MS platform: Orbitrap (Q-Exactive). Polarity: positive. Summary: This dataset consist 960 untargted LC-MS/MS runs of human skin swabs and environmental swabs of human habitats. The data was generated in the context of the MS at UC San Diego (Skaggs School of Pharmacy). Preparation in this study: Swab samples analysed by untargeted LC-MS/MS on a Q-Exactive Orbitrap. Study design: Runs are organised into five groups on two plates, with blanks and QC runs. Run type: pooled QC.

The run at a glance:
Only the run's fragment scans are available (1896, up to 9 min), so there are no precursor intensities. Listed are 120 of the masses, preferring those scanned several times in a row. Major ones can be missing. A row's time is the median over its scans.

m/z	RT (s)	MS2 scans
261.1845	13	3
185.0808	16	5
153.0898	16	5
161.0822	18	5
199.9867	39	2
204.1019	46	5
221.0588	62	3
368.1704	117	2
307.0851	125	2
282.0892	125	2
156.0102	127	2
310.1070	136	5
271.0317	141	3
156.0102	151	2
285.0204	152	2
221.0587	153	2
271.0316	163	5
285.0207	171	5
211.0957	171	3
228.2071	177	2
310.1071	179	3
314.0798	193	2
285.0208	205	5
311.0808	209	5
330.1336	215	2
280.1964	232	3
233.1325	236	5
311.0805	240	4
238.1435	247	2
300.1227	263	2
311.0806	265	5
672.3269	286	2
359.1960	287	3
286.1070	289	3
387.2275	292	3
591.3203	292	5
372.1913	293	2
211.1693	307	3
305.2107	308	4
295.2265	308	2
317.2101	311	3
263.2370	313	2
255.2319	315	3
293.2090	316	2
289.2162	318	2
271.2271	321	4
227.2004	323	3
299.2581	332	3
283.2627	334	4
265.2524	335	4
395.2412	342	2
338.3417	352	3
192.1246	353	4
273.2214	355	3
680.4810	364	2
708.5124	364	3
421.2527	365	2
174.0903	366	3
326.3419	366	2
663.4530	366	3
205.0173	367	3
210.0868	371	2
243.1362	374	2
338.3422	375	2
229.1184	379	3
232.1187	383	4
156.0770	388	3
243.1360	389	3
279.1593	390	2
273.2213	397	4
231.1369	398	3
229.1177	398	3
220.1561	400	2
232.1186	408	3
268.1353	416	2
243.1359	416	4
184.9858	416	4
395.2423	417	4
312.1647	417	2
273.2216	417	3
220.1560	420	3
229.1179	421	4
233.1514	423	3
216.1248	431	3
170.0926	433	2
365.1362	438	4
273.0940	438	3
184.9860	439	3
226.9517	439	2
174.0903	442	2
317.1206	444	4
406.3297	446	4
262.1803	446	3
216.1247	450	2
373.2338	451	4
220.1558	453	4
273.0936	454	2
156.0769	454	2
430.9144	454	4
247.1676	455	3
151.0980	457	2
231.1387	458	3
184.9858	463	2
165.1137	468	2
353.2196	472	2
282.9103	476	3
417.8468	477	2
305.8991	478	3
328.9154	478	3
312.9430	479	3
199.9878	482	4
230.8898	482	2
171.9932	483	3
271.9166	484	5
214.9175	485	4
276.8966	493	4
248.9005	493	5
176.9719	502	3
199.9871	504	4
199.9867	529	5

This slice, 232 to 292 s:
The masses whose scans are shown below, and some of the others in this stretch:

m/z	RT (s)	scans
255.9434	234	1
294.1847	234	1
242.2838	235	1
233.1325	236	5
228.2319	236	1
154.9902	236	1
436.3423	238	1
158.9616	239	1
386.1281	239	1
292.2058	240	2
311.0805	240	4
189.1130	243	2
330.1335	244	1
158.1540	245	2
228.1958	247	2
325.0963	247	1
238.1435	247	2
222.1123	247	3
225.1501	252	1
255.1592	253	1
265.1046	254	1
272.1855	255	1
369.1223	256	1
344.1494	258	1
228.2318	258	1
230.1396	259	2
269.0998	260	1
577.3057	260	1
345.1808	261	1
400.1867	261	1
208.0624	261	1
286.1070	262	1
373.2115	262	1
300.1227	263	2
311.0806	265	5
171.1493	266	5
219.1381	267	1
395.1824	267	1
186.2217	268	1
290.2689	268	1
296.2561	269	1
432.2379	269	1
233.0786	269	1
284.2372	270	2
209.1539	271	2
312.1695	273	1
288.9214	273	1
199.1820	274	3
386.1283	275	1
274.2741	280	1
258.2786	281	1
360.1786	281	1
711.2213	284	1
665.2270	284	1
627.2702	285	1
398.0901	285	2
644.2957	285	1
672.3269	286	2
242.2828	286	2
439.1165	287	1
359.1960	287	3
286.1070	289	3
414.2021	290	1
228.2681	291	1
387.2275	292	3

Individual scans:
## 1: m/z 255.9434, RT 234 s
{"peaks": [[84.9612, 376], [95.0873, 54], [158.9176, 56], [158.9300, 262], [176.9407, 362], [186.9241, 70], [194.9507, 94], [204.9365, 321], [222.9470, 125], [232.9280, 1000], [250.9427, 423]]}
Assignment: Likely inorganic or metal-containing ion.

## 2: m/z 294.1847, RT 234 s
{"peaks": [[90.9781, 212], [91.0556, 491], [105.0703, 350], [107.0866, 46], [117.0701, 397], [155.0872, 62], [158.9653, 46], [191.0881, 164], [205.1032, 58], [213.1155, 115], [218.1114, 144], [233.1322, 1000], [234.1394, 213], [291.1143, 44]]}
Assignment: Low-mass fragments fit 117.0701 C9H9+, 105.0703 C8H9+.

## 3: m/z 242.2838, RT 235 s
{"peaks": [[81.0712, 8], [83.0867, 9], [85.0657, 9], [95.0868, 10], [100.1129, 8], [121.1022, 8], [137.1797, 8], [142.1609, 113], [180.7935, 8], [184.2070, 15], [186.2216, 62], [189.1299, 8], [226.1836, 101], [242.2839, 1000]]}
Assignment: Neutral losses: C4H8 to 186.2216. Ion formula C16H36N+; adduct and structure open. This scan alone may not settle the call.

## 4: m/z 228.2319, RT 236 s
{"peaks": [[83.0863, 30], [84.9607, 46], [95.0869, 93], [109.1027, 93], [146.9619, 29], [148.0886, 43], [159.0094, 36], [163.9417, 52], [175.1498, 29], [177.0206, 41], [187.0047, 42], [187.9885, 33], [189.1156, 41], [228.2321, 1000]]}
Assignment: Ion formula probably C14H30NO+. This scan alone may not settle the call.

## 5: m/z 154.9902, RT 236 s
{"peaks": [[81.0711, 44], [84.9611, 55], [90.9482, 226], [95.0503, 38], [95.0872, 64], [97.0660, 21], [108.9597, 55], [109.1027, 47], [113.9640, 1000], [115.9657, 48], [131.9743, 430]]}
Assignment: Reads as iron adduct ion (FeC4H7N2O+).

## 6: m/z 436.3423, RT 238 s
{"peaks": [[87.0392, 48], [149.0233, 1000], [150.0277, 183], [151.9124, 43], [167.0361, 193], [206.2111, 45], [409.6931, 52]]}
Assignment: Likely formula C26H42O4 ([M+NH4]+, ion C26H46NO4+). Likely class: Benzene and substituted derivatives.
Chance of each structure for C26H42O4 [M+NH4]+: 10% Dinonyl phthalate, CCCCCCCCCOC(=O)c1ccccc1C(=O)OCCCCCCCCC; 3% dinonan-2-yl benzene-1,3-dicarboxylate, CCCCCCCC(C)OC(=O)c1cccc(C(=O)OC(C)CCCCCCC)c1; 3% Di(2,6-dimethyl-4-heptyl) phthalate, CC(C)CC(CC(C)C)OC(=O)c1ccccc1C(=O)OC(CC(C)C)CC(C)C; 84% other

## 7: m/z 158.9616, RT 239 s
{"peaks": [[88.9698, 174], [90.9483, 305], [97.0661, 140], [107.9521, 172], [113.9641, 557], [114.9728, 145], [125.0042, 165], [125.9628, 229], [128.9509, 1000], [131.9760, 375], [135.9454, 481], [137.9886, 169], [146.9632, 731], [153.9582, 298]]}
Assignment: Likely salt cluster ion.

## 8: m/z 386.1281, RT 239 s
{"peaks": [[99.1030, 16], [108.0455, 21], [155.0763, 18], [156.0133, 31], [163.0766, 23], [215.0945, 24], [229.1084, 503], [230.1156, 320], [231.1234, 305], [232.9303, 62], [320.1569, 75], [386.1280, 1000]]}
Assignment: Likely formula C18H19N5O3S ([M+H]+, ion C18H20N5O3S+).

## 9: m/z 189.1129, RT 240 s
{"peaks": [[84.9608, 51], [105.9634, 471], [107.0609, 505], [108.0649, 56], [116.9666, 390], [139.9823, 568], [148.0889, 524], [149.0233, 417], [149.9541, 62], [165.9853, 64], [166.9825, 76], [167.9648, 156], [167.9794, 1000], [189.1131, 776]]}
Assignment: Ion formula probably C9H17O4+. This scan alone may not settle the call. Much of the strong signal is not assigned to this ion.

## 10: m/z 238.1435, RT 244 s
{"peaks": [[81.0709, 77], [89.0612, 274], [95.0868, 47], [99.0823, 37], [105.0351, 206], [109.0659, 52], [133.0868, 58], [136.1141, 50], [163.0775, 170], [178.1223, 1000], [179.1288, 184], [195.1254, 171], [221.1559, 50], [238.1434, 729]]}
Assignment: Neutral losses: C2H4O2 to 178.1223. Ion formula C13H20NO3+; adduct and structure open. This scan alone may not settle the call.

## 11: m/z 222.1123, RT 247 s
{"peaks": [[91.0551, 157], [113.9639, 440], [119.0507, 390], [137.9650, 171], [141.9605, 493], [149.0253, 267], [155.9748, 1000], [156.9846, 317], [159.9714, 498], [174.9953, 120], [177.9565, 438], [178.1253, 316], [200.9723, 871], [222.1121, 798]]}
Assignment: Ion formula C12H16NO3+; adduct and structure open. This scan alone may not settle the call. Much of the strong signal is not assigned to this ion.

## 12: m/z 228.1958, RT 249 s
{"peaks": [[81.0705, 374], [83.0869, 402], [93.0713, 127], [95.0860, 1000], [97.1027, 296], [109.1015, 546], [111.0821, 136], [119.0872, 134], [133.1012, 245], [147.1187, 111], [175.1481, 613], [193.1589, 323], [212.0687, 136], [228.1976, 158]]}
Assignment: Neutral losses: H2O + NH3 to 193.1589. Ion formula C13H26NO2+; adduct and structure open. This scan alone may not settle the call.

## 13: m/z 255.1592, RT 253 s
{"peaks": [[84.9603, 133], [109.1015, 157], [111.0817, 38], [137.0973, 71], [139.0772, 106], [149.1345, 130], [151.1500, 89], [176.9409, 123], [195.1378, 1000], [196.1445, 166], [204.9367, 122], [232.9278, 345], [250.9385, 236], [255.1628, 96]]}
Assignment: Neutral losses: C2H4O2 to 195.1378, C6H10O4 to 109.1015. Ion formula C14H23O4+; adduct and structure open. This scan alone may not settle the call.

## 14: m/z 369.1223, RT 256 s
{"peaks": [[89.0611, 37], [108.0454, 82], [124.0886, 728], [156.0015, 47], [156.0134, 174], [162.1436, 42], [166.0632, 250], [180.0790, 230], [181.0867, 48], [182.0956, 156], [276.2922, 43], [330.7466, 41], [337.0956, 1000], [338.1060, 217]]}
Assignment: Likely formula C15H20N4O5S ([M+H]+, ion C15H21N4O5S+). Likely class: Benzene and substituted derivatives.

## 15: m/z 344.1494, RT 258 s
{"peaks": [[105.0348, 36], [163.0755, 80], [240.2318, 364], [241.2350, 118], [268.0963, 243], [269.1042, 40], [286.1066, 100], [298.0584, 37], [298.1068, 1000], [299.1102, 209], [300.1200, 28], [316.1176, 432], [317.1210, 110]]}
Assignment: Likely formula C19H21NO5 ([M+H]+, ion C19H22NO5+).

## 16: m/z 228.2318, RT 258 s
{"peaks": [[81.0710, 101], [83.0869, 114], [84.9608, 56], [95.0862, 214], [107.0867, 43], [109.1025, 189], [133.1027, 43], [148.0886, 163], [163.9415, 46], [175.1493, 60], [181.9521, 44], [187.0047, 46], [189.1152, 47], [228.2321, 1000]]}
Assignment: Ion formula C14H30NO+; adduct and structure open. This scan alone may not settle the call.

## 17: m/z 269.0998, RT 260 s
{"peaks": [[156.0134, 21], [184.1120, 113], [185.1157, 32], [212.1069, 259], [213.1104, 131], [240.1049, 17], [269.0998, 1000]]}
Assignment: Likely formula C16H13NO3 ([M+H]+, ion C16H14NO3+). What was isolated is the M+1 isotope of that ion.

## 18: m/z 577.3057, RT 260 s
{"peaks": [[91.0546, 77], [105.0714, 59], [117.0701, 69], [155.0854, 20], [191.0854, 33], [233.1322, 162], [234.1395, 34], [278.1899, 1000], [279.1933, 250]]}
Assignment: Low-mass fragments fit 117.0701 C9H9+, 91.0546 C7H7+.

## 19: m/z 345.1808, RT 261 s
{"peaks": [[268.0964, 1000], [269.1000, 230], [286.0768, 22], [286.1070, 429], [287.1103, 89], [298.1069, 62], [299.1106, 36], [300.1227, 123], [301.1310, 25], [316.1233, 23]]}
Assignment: Neutral losses: C2H7N to 300.1227, C3H9N to 286.1070. Ion formula probably C19H25N2O4+.
Chance of each structure for C19H21NO4 [M+NH4]+: 12% CCCOC(=O)c1cccc(N2C(=O)C3C4CCC(C4)C3C2=O)c1; 8% CC(C)OC(=O)c1cccc(N2C(=O)C3C4CCC(C4)C3C2=O)c1; 4% CC(C)OC(=O)c1cc2cc3c4c(c2oc1=O)CCCN4CCC3; 76% other

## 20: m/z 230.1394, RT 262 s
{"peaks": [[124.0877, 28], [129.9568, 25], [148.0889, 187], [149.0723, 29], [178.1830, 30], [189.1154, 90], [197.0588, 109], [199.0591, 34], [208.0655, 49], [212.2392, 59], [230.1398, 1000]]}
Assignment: Ion formula C12H16N5+; adduct and structure open. This scan alone may not settle the call.

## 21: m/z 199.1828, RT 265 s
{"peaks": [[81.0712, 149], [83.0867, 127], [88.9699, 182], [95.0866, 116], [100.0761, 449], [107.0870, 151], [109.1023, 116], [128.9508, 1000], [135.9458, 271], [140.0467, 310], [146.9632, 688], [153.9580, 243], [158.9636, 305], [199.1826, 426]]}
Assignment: Low-mass fragments fit 100.0761 C5H10NO+.

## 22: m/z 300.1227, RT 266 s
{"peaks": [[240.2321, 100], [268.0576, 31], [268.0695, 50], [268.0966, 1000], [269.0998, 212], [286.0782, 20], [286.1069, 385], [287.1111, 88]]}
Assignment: Neutral losses: CH4O to 268.0966. Likely formula C17H17NO4 ([M+H]+, ion C17H18NO4+). This scan alone may not settle the call.
Chance of each structure for C17H17NO4 [M+H]+: 17% COC(=O)c1cc2cc3c4c(c2oc1=O)CCCN4CCC3 (in silico); 83% other

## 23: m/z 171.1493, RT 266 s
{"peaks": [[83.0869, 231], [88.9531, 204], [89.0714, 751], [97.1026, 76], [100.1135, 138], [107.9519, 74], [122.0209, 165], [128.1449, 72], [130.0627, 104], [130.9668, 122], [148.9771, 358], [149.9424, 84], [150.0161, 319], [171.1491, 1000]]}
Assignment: Ion formula probably C9H19N2O+. This scan alone may not settle the call.

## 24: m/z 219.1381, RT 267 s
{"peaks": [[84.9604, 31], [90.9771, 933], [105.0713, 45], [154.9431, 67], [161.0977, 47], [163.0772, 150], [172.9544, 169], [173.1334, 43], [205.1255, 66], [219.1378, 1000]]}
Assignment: Ion formula C14H19O2+; adduct and structure open. This scan alone may not settle the call.

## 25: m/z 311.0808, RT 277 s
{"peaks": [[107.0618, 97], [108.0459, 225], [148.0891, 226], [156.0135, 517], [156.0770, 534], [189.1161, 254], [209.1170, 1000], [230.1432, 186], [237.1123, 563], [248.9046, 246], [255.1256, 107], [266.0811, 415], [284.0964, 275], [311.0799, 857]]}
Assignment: [M+H]+ of C12H14N4O4S; best candidate, uncertain: Sulfadimethoxine, COc1cc(NS(=O)(=O)c2ccc(N)cc2)nc(OC)n1.

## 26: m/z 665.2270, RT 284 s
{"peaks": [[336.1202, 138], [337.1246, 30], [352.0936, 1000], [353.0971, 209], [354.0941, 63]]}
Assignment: Ion formula probably C36H38KN2O8+. This ion alone may not settle the call.

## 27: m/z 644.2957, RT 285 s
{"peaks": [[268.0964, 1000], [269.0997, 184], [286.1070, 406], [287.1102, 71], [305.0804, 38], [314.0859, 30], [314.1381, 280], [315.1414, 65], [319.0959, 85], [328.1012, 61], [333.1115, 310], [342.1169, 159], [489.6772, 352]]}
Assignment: Likely Coumarin 314, CCOC(=O)c1cc2cc3c4c(c2oc1=O)CCCN4CCC3 (C18H19NO4, [2M+NH4]+). Likely class: Coumarins and derivatives. This ion alone may not settle the call.

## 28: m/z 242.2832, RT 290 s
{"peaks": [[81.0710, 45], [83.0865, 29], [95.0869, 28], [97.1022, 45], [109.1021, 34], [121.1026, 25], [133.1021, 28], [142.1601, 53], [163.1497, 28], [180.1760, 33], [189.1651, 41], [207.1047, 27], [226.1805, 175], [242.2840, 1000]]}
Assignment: Ion formula C16H36N+; adduct and structure open. This scan alone may not settle the call.

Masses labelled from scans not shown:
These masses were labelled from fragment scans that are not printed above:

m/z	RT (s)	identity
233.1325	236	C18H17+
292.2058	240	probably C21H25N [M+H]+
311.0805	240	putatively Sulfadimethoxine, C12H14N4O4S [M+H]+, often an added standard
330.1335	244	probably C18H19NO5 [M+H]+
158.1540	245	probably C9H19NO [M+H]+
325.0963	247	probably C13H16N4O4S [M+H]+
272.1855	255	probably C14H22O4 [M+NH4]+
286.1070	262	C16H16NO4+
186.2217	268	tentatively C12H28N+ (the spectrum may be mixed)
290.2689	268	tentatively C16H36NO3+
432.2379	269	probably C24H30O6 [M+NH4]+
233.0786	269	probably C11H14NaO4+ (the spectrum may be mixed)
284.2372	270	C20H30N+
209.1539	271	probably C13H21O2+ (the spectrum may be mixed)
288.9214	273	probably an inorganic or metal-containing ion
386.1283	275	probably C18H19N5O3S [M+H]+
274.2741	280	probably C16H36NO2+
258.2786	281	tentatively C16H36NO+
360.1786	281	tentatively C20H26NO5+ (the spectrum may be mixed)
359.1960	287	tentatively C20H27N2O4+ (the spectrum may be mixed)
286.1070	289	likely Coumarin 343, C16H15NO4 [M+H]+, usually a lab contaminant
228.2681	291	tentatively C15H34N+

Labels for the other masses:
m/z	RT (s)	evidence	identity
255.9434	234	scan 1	probably an inorganic or metal-containing ion
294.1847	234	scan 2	no label
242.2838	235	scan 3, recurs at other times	probably C16H36N+ (perhaps background, or a peak's tail)
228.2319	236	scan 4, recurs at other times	tentatively C14H30NO+ (perhaps background, or a peak's tail)
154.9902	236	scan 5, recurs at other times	probably an iron adduct ion (perhaps background, or a peak's tail)
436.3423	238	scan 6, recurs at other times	probably C26H42O4 [M+NH4]+ (perhaps background, or a peak's tail)
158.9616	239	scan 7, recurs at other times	probably a salt cluster ion (perhaps background, or a peak's tail)
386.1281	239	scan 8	probably C18H19N5O3S [M+H]+
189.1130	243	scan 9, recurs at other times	tentatively C9H17O4+ (the spectrum may be mixed) (perhaps background, or a peak's tail)
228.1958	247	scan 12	probably C13H26NO2+
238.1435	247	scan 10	probably C13H20NO3+
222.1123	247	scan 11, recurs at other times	probably C12H16NO3+ (the spectrum may be mixed) (perhaps background, or a peak's tail)
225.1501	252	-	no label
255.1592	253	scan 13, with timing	probably [M+H]+ of the molecule that gives 272.1855 (C14H22O4)
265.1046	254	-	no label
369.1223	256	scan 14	probably C15H20N4O5S [M+H]+
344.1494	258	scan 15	probably C19H21NO5 [M+H]+
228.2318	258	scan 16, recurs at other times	probably C14H30NO+ (perhaps background, or a peak's tail)
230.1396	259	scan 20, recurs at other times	probably C12H16N5+ (perhaps background, or a peak's tail)
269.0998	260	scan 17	perhaps an isotope peak of C16H14NO3+
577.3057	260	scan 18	no label
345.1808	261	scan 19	tentatively C19H25N2O4+
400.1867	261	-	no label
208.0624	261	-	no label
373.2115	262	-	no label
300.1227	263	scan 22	probably C17H17NO4 [M+H]+
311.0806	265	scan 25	tentatively Sulfadimethoxine, C12H14N4O4S [M+H]+, often an added standard
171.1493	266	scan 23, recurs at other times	tentatively C9H19N2O+ (perhaps background, or a peak's tail)
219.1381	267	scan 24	probably C14H19O2+
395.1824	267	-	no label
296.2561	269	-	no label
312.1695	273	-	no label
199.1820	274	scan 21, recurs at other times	no label (perhaps background, or a peak's tail)
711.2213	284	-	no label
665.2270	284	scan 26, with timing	probably [2M+K]+ of the molecule that gives 644.2957 (likely Coumarin 314), usually a lab contaminant
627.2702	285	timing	probably [2M+H]+ of the molecule that gives 644.2957 (likely Coumarin 314), usually a lab contaminant
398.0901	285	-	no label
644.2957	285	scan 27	likely Coumarin 314, C18H19NO4 [2M+NH4]+, usually a lab contaminant
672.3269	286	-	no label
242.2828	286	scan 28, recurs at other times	probably C16H36N+ (perhaps background, or a peak's tail)
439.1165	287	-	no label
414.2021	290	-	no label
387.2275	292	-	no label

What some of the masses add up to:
- At 255 s, 2 masses probably come from one molecule, C14H22O4: 272.1855 [M+NH4]+ and 255.1592 [M+H]+.
- At 285 s, 3 masses probably come from one molecule, likely Coumarin 314 (C18H19NO4), usually a lab contaminant: 644.2957 [2M+NH4]+, 627.2702 [2M+H]+ and 665.2270 [2M+K]+.